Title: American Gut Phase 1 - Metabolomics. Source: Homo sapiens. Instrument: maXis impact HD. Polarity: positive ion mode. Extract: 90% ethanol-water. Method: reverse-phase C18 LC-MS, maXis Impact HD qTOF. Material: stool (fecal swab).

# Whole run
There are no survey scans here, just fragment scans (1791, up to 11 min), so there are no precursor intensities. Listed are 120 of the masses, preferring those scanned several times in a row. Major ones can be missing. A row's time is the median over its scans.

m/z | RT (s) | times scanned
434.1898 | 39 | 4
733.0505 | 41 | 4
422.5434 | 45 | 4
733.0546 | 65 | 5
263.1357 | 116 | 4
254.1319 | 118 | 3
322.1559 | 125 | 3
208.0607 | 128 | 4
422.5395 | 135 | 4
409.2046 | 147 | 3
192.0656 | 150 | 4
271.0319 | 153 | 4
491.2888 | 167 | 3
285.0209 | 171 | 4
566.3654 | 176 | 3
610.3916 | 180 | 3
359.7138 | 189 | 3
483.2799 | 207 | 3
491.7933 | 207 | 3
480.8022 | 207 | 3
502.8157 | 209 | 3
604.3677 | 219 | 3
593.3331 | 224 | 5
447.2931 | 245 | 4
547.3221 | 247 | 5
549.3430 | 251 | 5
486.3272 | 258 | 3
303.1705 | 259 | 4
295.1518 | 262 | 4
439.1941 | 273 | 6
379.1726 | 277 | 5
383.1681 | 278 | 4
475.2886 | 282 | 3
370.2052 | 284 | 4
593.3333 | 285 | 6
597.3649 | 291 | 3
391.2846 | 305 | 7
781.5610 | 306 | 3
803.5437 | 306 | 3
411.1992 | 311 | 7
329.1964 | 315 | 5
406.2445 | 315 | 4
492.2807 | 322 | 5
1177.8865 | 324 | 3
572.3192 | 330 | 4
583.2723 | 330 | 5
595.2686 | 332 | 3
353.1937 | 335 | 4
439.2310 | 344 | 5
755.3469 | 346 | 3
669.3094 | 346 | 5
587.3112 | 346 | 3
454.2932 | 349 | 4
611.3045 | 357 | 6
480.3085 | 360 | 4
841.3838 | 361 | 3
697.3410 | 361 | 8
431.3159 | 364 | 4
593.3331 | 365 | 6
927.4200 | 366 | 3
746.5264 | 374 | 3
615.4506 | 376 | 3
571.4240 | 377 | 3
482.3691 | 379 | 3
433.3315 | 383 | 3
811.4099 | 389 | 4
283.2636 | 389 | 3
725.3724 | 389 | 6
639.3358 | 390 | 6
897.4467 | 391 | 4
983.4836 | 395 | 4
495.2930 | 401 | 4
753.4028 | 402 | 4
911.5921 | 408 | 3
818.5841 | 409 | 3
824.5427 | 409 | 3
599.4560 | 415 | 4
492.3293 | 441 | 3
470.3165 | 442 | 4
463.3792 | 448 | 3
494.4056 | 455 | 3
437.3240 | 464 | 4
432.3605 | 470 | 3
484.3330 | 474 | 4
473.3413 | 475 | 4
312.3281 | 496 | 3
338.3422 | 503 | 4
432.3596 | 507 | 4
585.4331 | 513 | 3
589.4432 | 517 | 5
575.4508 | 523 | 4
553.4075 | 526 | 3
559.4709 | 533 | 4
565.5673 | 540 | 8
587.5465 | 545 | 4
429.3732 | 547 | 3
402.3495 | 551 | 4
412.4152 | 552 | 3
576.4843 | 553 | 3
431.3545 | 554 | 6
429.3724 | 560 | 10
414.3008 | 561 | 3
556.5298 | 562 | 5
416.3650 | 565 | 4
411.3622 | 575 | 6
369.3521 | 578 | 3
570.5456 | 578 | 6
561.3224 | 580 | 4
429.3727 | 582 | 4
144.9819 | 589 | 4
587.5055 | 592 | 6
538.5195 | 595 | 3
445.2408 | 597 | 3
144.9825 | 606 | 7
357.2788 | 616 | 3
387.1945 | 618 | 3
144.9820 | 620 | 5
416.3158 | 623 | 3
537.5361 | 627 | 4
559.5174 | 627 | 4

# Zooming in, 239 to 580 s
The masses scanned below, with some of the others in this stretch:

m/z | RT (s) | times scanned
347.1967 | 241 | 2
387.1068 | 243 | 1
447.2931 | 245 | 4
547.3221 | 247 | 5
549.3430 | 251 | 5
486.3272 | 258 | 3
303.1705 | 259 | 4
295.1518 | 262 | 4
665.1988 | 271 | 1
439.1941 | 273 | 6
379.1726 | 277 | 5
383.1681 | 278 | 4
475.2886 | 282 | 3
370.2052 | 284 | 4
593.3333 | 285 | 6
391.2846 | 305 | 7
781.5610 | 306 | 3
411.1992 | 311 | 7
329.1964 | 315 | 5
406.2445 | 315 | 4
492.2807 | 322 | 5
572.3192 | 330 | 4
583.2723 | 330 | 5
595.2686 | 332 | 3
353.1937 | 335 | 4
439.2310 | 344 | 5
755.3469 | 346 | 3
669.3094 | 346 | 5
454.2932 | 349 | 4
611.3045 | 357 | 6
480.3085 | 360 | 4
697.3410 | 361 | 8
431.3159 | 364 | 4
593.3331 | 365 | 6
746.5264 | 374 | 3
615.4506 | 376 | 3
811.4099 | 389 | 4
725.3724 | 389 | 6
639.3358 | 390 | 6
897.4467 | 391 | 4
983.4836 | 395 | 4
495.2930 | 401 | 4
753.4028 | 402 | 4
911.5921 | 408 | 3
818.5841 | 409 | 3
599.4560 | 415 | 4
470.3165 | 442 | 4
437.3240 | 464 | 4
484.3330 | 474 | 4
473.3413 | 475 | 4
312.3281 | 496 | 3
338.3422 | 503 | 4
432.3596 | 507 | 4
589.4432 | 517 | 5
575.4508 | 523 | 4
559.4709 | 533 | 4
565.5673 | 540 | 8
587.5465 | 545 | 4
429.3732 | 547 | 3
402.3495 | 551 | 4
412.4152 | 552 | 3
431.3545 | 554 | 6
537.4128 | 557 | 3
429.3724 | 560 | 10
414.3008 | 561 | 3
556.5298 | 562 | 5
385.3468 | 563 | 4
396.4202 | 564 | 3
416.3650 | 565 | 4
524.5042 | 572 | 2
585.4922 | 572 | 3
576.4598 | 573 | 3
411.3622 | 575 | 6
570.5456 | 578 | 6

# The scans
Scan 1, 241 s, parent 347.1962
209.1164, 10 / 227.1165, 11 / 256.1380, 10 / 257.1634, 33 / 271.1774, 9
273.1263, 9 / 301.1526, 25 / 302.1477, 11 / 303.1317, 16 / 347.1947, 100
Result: Tentative composition C19H27N2O4+. A better scan would help confirm this.

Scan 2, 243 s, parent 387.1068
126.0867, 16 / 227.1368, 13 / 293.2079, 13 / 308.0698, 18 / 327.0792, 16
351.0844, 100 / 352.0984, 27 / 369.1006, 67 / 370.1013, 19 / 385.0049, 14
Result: Tentative composition C20H19O8+.

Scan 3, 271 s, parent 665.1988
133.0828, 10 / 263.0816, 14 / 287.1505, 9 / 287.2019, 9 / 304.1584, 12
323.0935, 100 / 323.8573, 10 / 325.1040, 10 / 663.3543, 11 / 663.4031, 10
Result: Unassigned.

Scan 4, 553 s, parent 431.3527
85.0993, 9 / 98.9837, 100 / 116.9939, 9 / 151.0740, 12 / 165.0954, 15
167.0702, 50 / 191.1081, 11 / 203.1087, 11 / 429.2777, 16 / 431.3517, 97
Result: Tentative composition C28H47O3+.

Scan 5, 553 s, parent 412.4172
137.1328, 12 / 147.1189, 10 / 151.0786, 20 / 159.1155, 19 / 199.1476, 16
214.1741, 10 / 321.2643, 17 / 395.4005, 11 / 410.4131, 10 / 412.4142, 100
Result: Tentative composition C26H54NO2+. A better scan would help confirm this.

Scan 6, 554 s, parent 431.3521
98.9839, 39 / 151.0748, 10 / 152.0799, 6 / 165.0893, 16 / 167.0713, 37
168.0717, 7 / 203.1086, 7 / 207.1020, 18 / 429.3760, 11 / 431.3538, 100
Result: Not annotated.

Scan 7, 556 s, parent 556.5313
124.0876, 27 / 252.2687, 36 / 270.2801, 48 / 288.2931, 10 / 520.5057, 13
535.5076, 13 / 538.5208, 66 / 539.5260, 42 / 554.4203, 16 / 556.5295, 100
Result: The ion is C34H70NO4+.

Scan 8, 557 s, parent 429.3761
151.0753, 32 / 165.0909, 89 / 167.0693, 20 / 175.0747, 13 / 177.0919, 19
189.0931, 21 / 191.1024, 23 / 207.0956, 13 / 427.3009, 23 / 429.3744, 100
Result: Low-mass fragments fit 165.0909 C10H13O2+, 151.0753 C9H11O2+.

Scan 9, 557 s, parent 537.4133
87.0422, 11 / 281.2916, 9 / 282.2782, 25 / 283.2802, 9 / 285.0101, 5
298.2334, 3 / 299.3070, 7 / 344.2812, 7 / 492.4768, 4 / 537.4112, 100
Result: Tentative composition C30H58NaO6+. This ion alone may not settle the call.

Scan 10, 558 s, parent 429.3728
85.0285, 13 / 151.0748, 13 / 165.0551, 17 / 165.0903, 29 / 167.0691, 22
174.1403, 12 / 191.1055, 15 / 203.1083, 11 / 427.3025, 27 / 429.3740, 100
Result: The ion is C29H49O2+. A better scan would help confirm this.

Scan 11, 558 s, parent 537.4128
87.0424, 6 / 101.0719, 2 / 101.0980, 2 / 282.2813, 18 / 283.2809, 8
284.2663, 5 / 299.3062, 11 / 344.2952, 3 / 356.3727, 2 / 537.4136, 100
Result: Tentative composition C30H58NaO6+. This ion alone may not settle the call.

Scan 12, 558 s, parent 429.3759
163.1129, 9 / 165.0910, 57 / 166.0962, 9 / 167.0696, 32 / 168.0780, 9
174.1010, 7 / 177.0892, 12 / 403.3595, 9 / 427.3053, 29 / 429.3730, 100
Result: Low-mass fragments fit 165.0910 C10H13O2+.

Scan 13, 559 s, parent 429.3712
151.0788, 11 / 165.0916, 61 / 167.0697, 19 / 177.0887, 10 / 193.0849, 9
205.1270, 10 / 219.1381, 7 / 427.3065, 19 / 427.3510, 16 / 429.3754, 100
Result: No annotation.

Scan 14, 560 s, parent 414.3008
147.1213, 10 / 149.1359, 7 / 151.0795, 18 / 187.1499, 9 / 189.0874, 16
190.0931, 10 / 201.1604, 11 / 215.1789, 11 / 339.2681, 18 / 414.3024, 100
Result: Neutral losses: C2H5NO2 to 339.2681.

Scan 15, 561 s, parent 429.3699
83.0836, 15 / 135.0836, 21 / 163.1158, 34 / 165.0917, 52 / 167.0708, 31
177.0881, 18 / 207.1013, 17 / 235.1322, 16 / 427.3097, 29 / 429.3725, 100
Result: Unassigned.

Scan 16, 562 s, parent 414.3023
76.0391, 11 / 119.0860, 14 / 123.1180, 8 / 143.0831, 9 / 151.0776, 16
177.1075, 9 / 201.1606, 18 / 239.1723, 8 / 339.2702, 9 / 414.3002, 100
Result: The ion is C26H40NO3+. A better scan would help confirm this.

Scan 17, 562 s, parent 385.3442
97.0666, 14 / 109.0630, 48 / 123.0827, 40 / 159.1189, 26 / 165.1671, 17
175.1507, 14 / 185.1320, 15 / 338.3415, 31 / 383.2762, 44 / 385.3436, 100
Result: Tentative composition C22H45N2O3+. A better scan would help confirm this. Some main peaks are unassigned, so the spectrum may be mixed.

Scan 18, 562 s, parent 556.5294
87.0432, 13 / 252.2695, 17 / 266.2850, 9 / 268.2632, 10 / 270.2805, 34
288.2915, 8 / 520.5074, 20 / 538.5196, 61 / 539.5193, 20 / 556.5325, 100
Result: Neutral losses: 2 H2O to 520.5074. Low-mass fragments fit 87.0432 C4H7O2+.

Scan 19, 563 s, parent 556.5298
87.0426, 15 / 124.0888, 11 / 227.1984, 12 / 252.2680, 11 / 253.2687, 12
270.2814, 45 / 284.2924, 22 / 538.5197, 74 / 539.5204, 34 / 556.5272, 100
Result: A weak lead: Cer 34:0;O3, C34H69NO4, [M+H]+.

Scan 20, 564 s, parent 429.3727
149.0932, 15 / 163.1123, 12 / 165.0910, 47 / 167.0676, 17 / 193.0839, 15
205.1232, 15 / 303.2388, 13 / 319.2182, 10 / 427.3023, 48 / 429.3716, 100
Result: The ion is C29H49O2+. A better scan would help confirm this.

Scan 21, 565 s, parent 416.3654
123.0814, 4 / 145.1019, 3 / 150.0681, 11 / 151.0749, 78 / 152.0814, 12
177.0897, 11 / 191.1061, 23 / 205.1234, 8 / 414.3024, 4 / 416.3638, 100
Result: Low-mass fragments fit 152.0814 C7H10N3O+. Candidate ion formulas, none certain: C24H51NO2P+ 0.20.

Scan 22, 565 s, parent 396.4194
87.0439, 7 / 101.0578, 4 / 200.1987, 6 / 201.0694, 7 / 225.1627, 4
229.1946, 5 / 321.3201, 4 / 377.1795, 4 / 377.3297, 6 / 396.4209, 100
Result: Tentative composition C26H54NO+. A better scan would help confirm this.

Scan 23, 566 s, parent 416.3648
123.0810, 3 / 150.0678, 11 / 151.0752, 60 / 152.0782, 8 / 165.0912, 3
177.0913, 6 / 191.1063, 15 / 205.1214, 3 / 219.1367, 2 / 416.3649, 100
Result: Low-mass fragments fit 165.0912 C10H13O2+, 151.0752 C9H11O2+. Candidate ion formulas, none certain: C24H51NO2P+ 0.08.

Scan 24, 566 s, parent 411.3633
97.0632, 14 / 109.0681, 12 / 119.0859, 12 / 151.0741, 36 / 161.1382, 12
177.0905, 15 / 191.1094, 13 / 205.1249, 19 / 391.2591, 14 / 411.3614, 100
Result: Tentative composition C29H47O+. A better scan would help confirm this. Some main peaks are unassigned, so the spectrum may be mixed.

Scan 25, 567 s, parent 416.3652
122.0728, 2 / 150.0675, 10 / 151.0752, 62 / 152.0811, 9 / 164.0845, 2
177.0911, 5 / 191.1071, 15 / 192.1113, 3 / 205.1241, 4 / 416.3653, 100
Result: Low-mass fragments fit 151.0752 C9H11O2+. Candidate ion formulas, none certain: C24H51NO2P+ 0.13.

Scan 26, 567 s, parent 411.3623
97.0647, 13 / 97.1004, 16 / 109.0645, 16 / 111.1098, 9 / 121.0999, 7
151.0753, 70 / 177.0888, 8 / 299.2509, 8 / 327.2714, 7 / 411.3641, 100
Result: Low-mass fragments fit 151.0753 C9H11O2+, 109.0645 C7H9O+, 97.1004 C7H13+, 97.0647 C6H9O+.

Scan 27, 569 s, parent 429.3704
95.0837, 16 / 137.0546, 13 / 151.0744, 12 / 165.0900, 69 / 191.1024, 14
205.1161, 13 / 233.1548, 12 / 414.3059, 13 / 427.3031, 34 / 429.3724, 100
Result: Unassigned.

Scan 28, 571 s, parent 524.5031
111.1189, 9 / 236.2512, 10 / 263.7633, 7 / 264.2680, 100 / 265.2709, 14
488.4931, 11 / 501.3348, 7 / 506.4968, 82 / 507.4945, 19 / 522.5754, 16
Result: The ion is C33H66NO3+. A better scan would help confirm this.

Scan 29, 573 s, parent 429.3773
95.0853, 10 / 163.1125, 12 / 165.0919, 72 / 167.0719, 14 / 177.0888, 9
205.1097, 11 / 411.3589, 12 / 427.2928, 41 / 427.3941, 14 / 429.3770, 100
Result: Low-mass fragments fit 95.0853 C7H11+.

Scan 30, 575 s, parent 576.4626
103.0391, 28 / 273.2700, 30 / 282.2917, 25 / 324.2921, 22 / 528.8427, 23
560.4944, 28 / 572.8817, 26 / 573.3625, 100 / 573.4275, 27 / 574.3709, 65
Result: Tentative composition C33H63NNaO5+. This ion alone may not settle the call.

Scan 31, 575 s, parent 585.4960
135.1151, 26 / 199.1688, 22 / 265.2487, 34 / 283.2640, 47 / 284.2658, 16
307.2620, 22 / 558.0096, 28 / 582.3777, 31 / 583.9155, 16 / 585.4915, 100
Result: Unknown.

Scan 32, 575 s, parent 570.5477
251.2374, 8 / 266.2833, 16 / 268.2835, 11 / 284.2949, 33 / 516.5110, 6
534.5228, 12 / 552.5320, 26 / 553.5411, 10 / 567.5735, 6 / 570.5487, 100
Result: Candidate ion formulas, none certain: C35H72NO4+ 0.54. Assuming C35H72NO4+: peaks explained: 552.5320 C35H70NO3+, 534.5228 C35H68NO2+, 516.5110 C35H66NO+, 284.2949 C18H38NO+, 266.2833 C18H36N+.

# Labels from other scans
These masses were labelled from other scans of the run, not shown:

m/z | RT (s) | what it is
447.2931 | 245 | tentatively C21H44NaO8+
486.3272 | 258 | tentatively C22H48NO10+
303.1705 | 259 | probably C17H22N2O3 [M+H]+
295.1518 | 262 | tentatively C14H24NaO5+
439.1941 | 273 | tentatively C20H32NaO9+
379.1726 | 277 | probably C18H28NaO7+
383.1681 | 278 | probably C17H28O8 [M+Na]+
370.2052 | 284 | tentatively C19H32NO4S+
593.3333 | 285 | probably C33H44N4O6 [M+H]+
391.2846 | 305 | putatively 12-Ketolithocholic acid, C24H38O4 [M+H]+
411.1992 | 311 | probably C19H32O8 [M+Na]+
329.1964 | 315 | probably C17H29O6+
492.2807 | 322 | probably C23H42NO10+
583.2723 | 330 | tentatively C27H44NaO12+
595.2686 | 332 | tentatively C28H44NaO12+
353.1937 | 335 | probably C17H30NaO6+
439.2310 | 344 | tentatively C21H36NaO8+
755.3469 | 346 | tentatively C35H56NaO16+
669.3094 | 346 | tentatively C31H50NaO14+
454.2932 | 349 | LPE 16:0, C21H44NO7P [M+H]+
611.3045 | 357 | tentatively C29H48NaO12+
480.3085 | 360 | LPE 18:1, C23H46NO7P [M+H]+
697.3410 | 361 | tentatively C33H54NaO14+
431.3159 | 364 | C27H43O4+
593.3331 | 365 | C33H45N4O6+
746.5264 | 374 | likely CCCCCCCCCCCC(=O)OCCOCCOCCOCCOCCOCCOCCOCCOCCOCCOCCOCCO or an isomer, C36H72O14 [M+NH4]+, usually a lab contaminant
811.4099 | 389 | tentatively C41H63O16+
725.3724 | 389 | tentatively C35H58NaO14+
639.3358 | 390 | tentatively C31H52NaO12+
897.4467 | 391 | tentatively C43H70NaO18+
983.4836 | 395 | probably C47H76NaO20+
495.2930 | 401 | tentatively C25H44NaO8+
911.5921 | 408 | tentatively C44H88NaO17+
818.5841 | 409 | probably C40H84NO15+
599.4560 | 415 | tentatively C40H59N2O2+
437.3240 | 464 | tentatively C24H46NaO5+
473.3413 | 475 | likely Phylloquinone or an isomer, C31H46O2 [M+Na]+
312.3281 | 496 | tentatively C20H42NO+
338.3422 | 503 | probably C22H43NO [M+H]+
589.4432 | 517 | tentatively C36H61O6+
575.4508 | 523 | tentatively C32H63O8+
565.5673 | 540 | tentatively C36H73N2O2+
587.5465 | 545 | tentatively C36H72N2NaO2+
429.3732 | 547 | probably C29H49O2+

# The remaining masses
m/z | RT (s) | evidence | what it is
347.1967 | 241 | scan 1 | tentatively C19H27N2O4+
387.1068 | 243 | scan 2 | tentatively C20H19O8+
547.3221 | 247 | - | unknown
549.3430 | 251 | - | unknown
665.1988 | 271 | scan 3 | unknown
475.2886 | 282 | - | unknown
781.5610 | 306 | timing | probably [2M+H]+ of the molecule that gives 391.2846 (putatively 12-Ketolithocholic acid)
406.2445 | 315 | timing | probably [M+NH4]+ of the molecule that gives 411.1992 (C19H32O8)
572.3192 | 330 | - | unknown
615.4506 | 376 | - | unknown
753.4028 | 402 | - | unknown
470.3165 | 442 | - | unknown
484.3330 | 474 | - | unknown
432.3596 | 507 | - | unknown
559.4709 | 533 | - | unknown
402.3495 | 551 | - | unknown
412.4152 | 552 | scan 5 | tentatively C26H54NO2+
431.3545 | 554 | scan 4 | tentatively C28H47O3+
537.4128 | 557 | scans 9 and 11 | tentatively C30H58NaO6+
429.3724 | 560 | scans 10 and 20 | probably C29H49O2+
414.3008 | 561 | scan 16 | probably C26H40NO3+
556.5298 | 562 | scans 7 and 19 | tentatively Cer 34:0;O3, C34H69NO4 [M+H]+
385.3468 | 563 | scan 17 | tentatively C22H45N2O3+ (the spectrum may be mixed)
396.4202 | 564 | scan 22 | tentatively C26H54NO+
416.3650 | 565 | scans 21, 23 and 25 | unknown
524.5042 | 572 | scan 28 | probably C33H66NO3+
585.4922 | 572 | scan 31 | unknown
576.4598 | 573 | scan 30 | tentatively C33H63NNaO5+
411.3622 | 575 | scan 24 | tentatively C29H47O+ (the spectrum may be mixed)
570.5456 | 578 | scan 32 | unknown

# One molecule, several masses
- At 305 s, 2 masses probably come from one molecule, putatively 12-Ketolithocholic acid (C24H38O4): 391.2846 [M+H]+ and 781.5610 [2M+H]+.
- At 311 s, 2 masses probably come from one molecule, C19H32O8: 411.1992 [M+Na]+ and 406.2445 [M+NH4]+.